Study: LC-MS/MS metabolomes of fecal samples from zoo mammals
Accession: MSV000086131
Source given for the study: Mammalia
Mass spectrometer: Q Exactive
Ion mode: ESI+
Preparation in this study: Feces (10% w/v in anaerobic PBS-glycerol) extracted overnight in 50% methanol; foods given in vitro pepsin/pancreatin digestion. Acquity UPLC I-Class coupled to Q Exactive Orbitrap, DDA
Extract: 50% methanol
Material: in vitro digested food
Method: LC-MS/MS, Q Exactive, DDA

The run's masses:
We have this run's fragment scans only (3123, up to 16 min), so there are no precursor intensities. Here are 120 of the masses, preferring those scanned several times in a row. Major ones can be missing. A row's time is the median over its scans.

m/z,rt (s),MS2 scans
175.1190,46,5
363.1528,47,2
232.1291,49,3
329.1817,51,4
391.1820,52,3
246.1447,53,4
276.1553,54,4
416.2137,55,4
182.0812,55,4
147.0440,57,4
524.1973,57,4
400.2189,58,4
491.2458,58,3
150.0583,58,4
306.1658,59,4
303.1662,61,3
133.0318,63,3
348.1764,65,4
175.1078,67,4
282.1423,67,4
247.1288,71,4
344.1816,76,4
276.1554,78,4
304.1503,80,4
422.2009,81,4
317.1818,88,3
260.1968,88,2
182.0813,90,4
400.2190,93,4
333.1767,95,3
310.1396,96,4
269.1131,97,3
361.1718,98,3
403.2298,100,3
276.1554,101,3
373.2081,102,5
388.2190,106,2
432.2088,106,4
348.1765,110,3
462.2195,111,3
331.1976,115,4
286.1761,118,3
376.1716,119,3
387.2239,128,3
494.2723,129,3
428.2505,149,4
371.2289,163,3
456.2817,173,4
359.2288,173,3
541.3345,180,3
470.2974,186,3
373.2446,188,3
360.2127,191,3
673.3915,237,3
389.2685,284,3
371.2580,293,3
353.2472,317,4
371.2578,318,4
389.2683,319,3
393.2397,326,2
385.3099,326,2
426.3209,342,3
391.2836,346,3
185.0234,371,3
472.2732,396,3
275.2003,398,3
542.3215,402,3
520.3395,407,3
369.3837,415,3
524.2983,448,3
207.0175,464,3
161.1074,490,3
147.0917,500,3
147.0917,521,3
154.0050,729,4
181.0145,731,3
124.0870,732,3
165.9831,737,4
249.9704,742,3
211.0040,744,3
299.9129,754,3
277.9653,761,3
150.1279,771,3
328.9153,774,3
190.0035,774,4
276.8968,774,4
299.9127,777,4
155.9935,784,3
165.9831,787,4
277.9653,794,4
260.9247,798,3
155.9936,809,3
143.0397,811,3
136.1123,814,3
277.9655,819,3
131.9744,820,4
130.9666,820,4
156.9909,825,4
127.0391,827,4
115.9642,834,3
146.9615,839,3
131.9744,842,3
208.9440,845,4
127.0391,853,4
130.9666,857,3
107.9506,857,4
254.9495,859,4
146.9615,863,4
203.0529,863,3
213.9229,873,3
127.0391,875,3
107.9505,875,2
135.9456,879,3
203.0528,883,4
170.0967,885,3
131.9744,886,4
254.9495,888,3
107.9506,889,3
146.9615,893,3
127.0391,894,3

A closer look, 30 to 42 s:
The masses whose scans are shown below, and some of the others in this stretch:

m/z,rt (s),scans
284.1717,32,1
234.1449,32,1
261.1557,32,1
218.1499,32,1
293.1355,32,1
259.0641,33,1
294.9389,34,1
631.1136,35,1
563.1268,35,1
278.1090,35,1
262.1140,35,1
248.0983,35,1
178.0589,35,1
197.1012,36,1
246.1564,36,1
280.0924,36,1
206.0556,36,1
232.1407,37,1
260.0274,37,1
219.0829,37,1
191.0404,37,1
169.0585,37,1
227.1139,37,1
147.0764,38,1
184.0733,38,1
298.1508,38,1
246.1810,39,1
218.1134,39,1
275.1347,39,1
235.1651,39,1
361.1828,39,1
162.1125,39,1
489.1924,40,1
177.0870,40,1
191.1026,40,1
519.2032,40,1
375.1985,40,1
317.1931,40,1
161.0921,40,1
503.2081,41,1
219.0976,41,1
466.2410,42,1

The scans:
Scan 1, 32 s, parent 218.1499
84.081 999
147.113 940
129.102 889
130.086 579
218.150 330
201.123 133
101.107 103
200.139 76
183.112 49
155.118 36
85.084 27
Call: Assigned product ions: 147.113 C6H15N2O2+, 129.102 C6H13N2O+, 84.081 C5H10N+. Ion formula C9H20N3O3+; adduct and structure open. Likely class: Carboxylic acids and derivatives.

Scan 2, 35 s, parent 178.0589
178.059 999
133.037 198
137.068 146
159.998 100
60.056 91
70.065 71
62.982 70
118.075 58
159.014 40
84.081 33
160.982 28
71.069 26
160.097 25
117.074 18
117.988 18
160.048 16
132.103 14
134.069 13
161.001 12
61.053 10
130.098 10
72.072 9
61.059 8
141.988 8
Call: Precursor loses CH3NO to 133.037. Best ion formula, uncertain: C6H9N3NaO2+. This scan alone may not settle the call.

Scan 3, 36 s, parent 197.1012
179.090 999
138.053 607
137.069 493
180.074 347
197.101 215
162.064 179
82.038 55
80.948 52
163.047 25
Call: Assigned ions: 180.074 C6H11N3NaO2+, 179.090 C6H12N4NaO+, 138.053 C5H9NNaO2+, 137.069 C5H10N2NaO+. Arginine, C6H14N4O2, [M+Na]+, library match (level 2). SMILES C(N)(CCCNC(=N)N)C(=O)O

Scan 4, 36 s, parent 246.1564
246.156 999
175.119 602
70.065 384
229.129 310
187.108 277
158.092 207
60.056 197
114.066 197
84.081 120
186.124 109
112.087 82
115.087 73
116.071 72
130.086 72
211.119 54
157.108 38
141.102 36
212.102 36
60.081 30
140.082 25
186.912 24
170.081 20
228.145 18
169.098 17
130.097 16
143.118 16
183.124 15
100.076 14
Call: Peaks explained: 175.119 C6H15N4O2+, 70.065 C4H8N+. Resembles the [M+H]+ spectrum of 2-(2-amino-5-carbamimidamidopentanamido)-3-methylpentanoic acid (CCC(C)C(NC(=O)C(N)CCCN=C(N)N)C(=O)O, m/z 288.2030); the precursor differs by -C3H6. Ion C9H20N5O3+, neutral C9H19N5O3. Treat the relationship as a lead only.

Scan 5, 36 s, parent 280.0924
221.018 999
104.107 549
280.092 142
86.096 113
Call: Assigned ions: 221.018 C5H11NaO6P+, 104.107 C5H14NO+. Best structure, with high confidence: Glycero-3-phosphocholine, C[N+](C)(C)CCOP(=O)([O-])OCC(O)CO (C8H20NO6P, [M+Na]+). Likely class: Glycerophospholipids.
Possible structures for C8H20NO6P [M+Na]+ (probability):
- Glycero-3-phosphocholine, C[N+](C)(C)CCOP(=O)([O-])OCC(O)CO (98%)
- other (2%)

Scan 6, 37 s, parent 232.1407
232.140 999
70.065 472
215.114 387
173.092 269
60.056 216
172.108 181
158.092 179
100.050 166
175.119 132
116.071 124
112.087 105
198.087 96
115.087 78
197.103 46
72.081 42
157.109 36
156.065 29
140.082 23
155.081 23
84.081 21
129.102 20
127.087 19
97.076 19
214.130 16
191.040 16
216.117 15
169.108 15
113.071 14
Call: Fragments: 215.114 C8H15N4O3+, 173.092 C7H13N2O3+, 172.108 C7H14N3O2+, 70.065 C4H8N+. Ion formula C8H18N5O3+; adduct and structure open. Likely class: Carboxylic acids and derivatives.

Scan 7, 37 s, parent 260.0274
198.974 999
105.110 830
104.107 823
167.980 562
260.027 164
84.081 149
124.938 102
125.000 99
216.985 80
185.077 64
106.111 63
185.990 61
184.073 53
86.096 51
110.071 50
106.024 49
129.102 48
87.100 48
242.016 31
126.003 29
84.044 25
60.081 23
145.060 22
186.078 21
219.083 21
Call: No annotation.

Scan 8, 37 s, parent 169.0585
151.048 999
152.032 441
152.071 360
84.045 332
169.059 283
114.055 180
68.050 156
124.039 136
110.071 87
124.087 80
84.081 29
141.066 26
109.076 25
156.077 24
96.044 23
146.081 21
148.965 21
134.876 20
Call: Precursor loses NH3 to 152.032, H2O to 151.048. Assigned product ions: 152.032 C5H7NNaO3+, 151.048 C5H8N2NaO2+, 114.055 C5H8NO2+, 84.045 C4H6NO+. [M+Na]+ of C5H10N2O3, probably Glutamine, NC(=O)CCC(N)C(=O)O. Likely class: Carboxylic acids and derivatives.
Possible structures for C5H10N2O3 [M+Na]+ (probability):
- Glutamine, NC(=O)CCC(N)C(=O)O (86%)
- other (14%)

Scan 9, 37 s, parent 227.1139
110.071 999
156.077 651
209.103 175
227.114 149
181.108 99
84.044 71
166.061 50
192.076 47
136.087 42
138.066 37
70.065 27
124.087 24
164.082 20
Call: Fragment formulas: 156.077 C6H10N3O2+, 110.071 C5H8N3+. Ion formula C9H15N4O3+; adduct and structure open.

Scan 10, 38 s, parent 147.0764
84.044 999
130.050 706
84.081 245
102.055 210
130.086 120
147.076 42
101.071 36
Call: Elutes with scan 8, and together they fit one molecule, C5H10N2O3, as [M+Na]+ there and [M+H]+ here. Losses: H3N (ammonia) to 130.050. C5H10N2O3, seen as [M+H]+. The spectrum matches Glutamine, N=C(O)CCC(N)C(=O)O (MSI level 2). Regioisomers cannot be ruled out by MS2. (Carboxylic acids and derivatives)

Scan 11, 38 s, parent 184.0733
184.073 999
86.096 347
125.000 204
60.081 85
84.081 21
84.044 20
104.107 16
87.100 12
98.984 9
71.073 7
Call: Peaks explained: 125.000 C2H6O4P+, 104.107 C5H14NO+, 86.096 C5H12N+, 60.081 C3H10N+. Putatively Phosphocholine (C5H15NO4P, [M]+): C[N+](C)(C)CCOP(=O)(O)O. Belongs to Organonitrogen compounds.

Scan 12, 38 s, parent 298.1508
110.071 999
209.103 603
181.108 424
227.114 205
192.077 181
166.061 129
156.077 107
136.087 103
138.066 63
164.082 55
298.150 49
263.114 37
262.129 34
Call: Assigned ions: 227.114 C9H15N4O3+, 209.103 C9H13N4O2+, 192.077 C9H10N3O2+, 181.108 C8H13N4O+, 166.061 C7H8N3O2+, 110.071 C5H8N3+. Likely formula C12H19N5O4 ([M+H]+, ion C12H20N5O4+).
Possible structures for C12H19N5O4 [M+H]+ (probability):
- CC(NC(=O)C(C)NC(=O)C(N)Cc1cnc[nH]1)C(=O)O (20%)
- CC(N)C(=O)NC(Cc1cnc[nH]1)C(=O)NC(C)C(=O)O (4%)
- other (76%)

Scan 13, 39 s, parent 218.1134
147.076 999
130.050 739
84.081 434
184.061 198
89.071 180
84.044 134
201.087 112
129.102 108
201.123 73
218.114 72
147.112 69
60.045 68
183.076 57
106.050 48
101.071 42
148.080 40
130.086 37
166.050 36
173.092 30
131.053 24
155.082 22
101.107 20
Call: Precursor loses NH3 to 201.087, C5H7NO3 to 89.071. Fragment formulas: 147.076 C5H11N2O3+, 130.050 C5H8NO3+. Tentatively Alanyl-l-glutamine, CC(N)C(=O)NC(CCC(N)=O)C(=O)O or a related isomer (C8H15N3O4, [M+H]+). Likely class: Carboxylic acids and derivatives.

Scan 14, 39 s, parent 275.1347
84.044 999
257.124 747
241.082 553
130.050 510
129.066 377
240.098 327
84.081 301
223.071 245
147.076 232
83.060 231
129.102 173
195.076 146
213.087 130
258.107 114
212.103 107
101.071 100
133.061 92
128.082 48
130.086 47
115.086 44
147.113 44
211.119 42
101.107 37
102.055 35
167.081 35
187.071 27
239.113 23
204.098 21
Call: Assigned product ions: 257.124 C10H17N4O4+, 130.050 C5H8NO3+, 129.066 C5H9N2O2+, 84.044 C4H6NO+. Likely formula C10H18N4O5 ([M+H]+, ion C10H19N4O5+). Likely class: Carboxylic acids and derivatives.
Possible structures for C10H18N4O5 [M+H]+ (probability):
- H-Gln-Gln-OH, NC(=O)CCC(N)C(=O)NC(CCC(N)=O)C(=O)O (42%)
- other (58%)

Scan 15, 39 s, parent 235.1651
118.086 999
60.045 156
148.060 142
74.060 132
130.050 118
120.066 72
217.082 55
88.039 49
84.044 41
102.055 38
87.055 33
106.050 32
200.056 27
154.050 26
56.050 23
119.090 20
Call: Assigned ions: 148.060 C5H10NO4+, 118.086 C5H12NO2+, 74.060 C3H8NO+, 60.045 C2H6NO+. Ion formula C10H23N2O4+; adduct and structure open.

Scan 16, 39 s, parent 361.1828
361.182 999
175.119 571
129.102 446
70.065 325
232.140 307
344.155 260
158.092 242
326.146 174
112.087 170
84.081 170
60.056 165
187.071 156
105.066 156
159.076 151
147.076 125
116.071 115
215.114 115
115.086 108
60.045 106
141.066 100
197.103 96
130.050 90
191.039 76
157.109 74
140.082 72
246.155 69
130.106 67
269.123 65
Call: Likely formula C13H24N6O6 ([M+H]+, ion C13H25N6O6+).

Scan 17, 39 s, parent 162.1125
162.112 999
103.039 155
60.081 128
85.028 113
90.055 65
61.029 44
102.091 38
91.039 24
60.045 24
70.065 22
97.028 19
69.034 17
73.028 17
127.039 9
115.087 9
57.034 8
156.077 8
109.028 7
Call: Ion formula C7H16NO3+; adduct and structure open.

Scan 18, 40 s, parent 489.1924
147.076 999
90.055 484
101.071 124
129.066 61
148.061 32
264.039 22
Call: Tentative formulas, best first: C17H33N2O14+, score 0.77. If C17H33N2O14+: fragments: 147.076 C5H11N2O3+, 90.055 C3H8NO2+.

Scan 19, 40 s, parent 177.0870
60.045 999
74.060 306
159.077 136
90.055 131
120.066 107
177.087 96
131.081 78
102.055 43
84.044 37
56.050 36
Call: Fragments: 159.077 C6H11N2O3+, 131.081 C5H11N2O2+, 120.066 C4H10NO3+, 90.055 C3H8NO2+, 74.060 C3H8NO+, 60.045 C2H6NO+. Ion formula C6H13N2O4+; adduct and structure open. Likely class: Carboxylic acids and derivatives.

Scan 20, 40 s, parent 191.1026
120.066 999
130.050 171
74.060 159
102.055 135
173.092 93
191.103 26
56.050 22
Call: Assigned product ions: 173.092 C7H13N2O3+, 130.050 C5H8NO3+, 120.066 C4H10NO3+, 102.055 C4H8NO2+, 74.060 C3H8NO+. Tentatively alanyl-threonine, CC(N)C(=O)NC(C(=O)O)C(C)O or a related isomer (C7H14N2O4, [M+H]+). Likely class: Carboxylic acids and derivatives.

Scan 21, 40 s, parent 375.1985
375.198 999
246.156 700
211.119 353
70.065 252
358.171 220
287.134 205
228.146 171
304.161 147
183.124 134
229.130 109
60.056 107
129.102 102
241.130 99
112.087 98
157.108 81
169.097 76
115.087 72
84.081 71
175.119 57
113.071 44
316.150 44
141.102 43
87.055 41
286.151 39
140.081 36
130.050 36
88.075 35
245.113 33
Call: Fragment formulas: 358.171 C14H24N5O6+, 246.156 C9H20N5O3+, 211.119 C9H15N4O2+, 70.065 C4H8N+. Likely formula C14H26N6O6 ([M+H]+, ion C14H27N6O6+). Likely class: Polypeptides.
Possible structures for C14H26N6O6 [M+H]+ (probability):
- Ala-Arg-Glu, CC(N)C(=O)NC(CCCN=C(N)N)C(=O)NC(CCC(=O)O)C(=O)O (44%)
- other (56%)

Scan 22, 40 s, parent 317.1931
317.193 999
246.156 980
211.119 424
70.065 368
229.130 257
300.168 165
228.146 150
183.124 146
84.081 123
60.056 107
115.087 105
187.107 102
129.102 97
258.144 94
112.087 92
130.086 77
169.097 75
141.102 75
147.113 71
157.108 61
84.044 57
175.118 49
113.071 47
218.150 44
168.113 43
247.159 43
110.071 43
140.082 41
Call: Fragment formulas: 246.156 C9H20N5O3+, 229.130 C9H17N4O3+, 211.119 C9H15N4O2+, 70.065 C4H8N+. Likely formula C12H24N6O4 ([M+H]+, ion C12H25N6O4+).

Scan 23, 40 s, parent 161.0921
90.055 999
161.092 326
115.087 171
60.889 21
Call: Assigned product ions: 115.087 C5H11N2O+, 90.055 C3H8NO2+. Likely formula C6H12N2O3 ([M+H]+, ion C6H13N2O3+). Likely class: Carboxylic acids and derivatives.
Possible structures for C6H12N2O3 [M+H]+ (probability):
- alanyl-L-alanine, CC(N)C(=O)NC(C)C(=O)O (47%)
- other (53%)

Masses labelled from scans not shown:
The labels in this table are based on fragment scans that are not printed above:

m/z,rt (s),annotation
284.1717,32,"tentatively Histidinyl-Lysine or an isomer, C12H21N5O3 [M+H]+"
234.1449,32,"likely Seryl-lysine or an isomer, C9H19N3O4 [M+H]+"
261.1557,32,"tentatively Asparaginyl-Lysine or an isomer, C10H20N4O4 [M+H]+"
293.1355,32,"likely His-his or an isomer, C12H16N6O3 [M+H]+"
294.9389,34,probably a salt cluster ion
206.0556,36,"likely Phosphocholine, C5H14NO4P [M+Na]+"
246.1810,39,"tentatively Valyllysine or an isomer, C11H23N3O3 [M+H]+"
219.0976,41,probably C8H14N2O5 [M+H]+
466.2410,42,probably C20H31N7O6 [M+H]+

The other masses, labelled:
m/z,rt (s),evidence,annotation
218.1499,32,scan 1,C9H20N3O3+
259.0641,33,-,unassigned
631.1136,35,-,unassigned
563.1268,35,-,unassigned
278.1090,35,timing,probably [M+2Na-H]+ of the molecule that gives 234.1449 (likely Seryl-lysine or an isomer)
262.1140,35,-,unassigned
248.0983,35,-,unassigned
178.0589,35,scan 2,tentatively C6H9N3NaO2+
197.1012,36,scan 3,"putatively Arginine, C6H14N4O2 [M+Na]+"
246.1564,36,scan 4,probably C9H19N5O3 [M+H]+
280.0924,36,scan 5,"Glycero-3-phosphocholine, C8H20NO6P [M+Na]+"
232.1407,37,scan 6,C8H18N5O3+
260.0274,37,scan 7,unassigned
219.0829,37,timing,probably [M+2Na-H]+ of the molecule that gives 197.1012 (putatively Arginine)
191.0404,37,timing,probably [M+2Na-H]+ of the molecule that gives 147.0764 (putatively Glutamine)
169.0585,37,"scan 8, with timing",probably [M+Na]+ of the molecule that gives 147.0764 (putatively Glutamine)
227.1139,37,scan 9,C9H15N4O3+
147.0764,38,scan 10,"putatively Glutamine, C5H10N2O3 [M+H]+"
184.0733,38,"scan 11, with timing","putatively Phosphocholine, C5H15NO4P [M]+, though it may just be [M+H]+ of the molecule that gives 206.0556 (likely Phosphocholine)"
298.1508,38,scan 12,probably C12H19N5O4 [M+H]+
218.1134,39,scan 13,"tentatively Alanyl-l-glutamine or an isomer, C8H15N3O4 [M+H]+"
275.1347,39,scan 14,probably C10H18N4O5 [M+H]+
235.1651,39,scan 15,C10H23N2O4+
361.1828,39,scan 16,probably C13H24N6O6 [M+H]+
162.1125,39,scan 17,C7H16NO3+
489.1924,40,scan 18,unassigned
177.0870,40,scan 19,C6H13N2O4+
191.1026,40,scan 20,"tentatively alanyl-threonine or an isomer, C7H14N2O4 [M+H]+"
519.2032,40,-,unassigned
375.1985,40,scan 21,probably C14H26N6O6 [M+H]+
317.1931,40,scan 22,probably C12H24N6O4 [M+H]+
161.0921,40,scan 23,probably C6H12N2O3 [M+H]+
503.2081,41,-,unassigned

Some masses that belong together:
- At 32 s, 2 masses probably come from one molecule, likely Seryl-lysine or an isomer (C9H19N3O4): 234.1449 [M+H]+ and 278.1090 [M+2Na-H]+.
- At 36 s, 2 masses probably come from one molecule, putatively Arginine (C6H14N4O2): 197.1012 [M+Na]+ and 219.0829 [M+2Na-H]+.
- At 38 s, 3 masses probably come from one molecule, putatively Glutamine (C5H10N2O3): 147.0764 [M+H]+, 169.0585 [M+Na]+ and 191.0404 [M+2Na-H]+.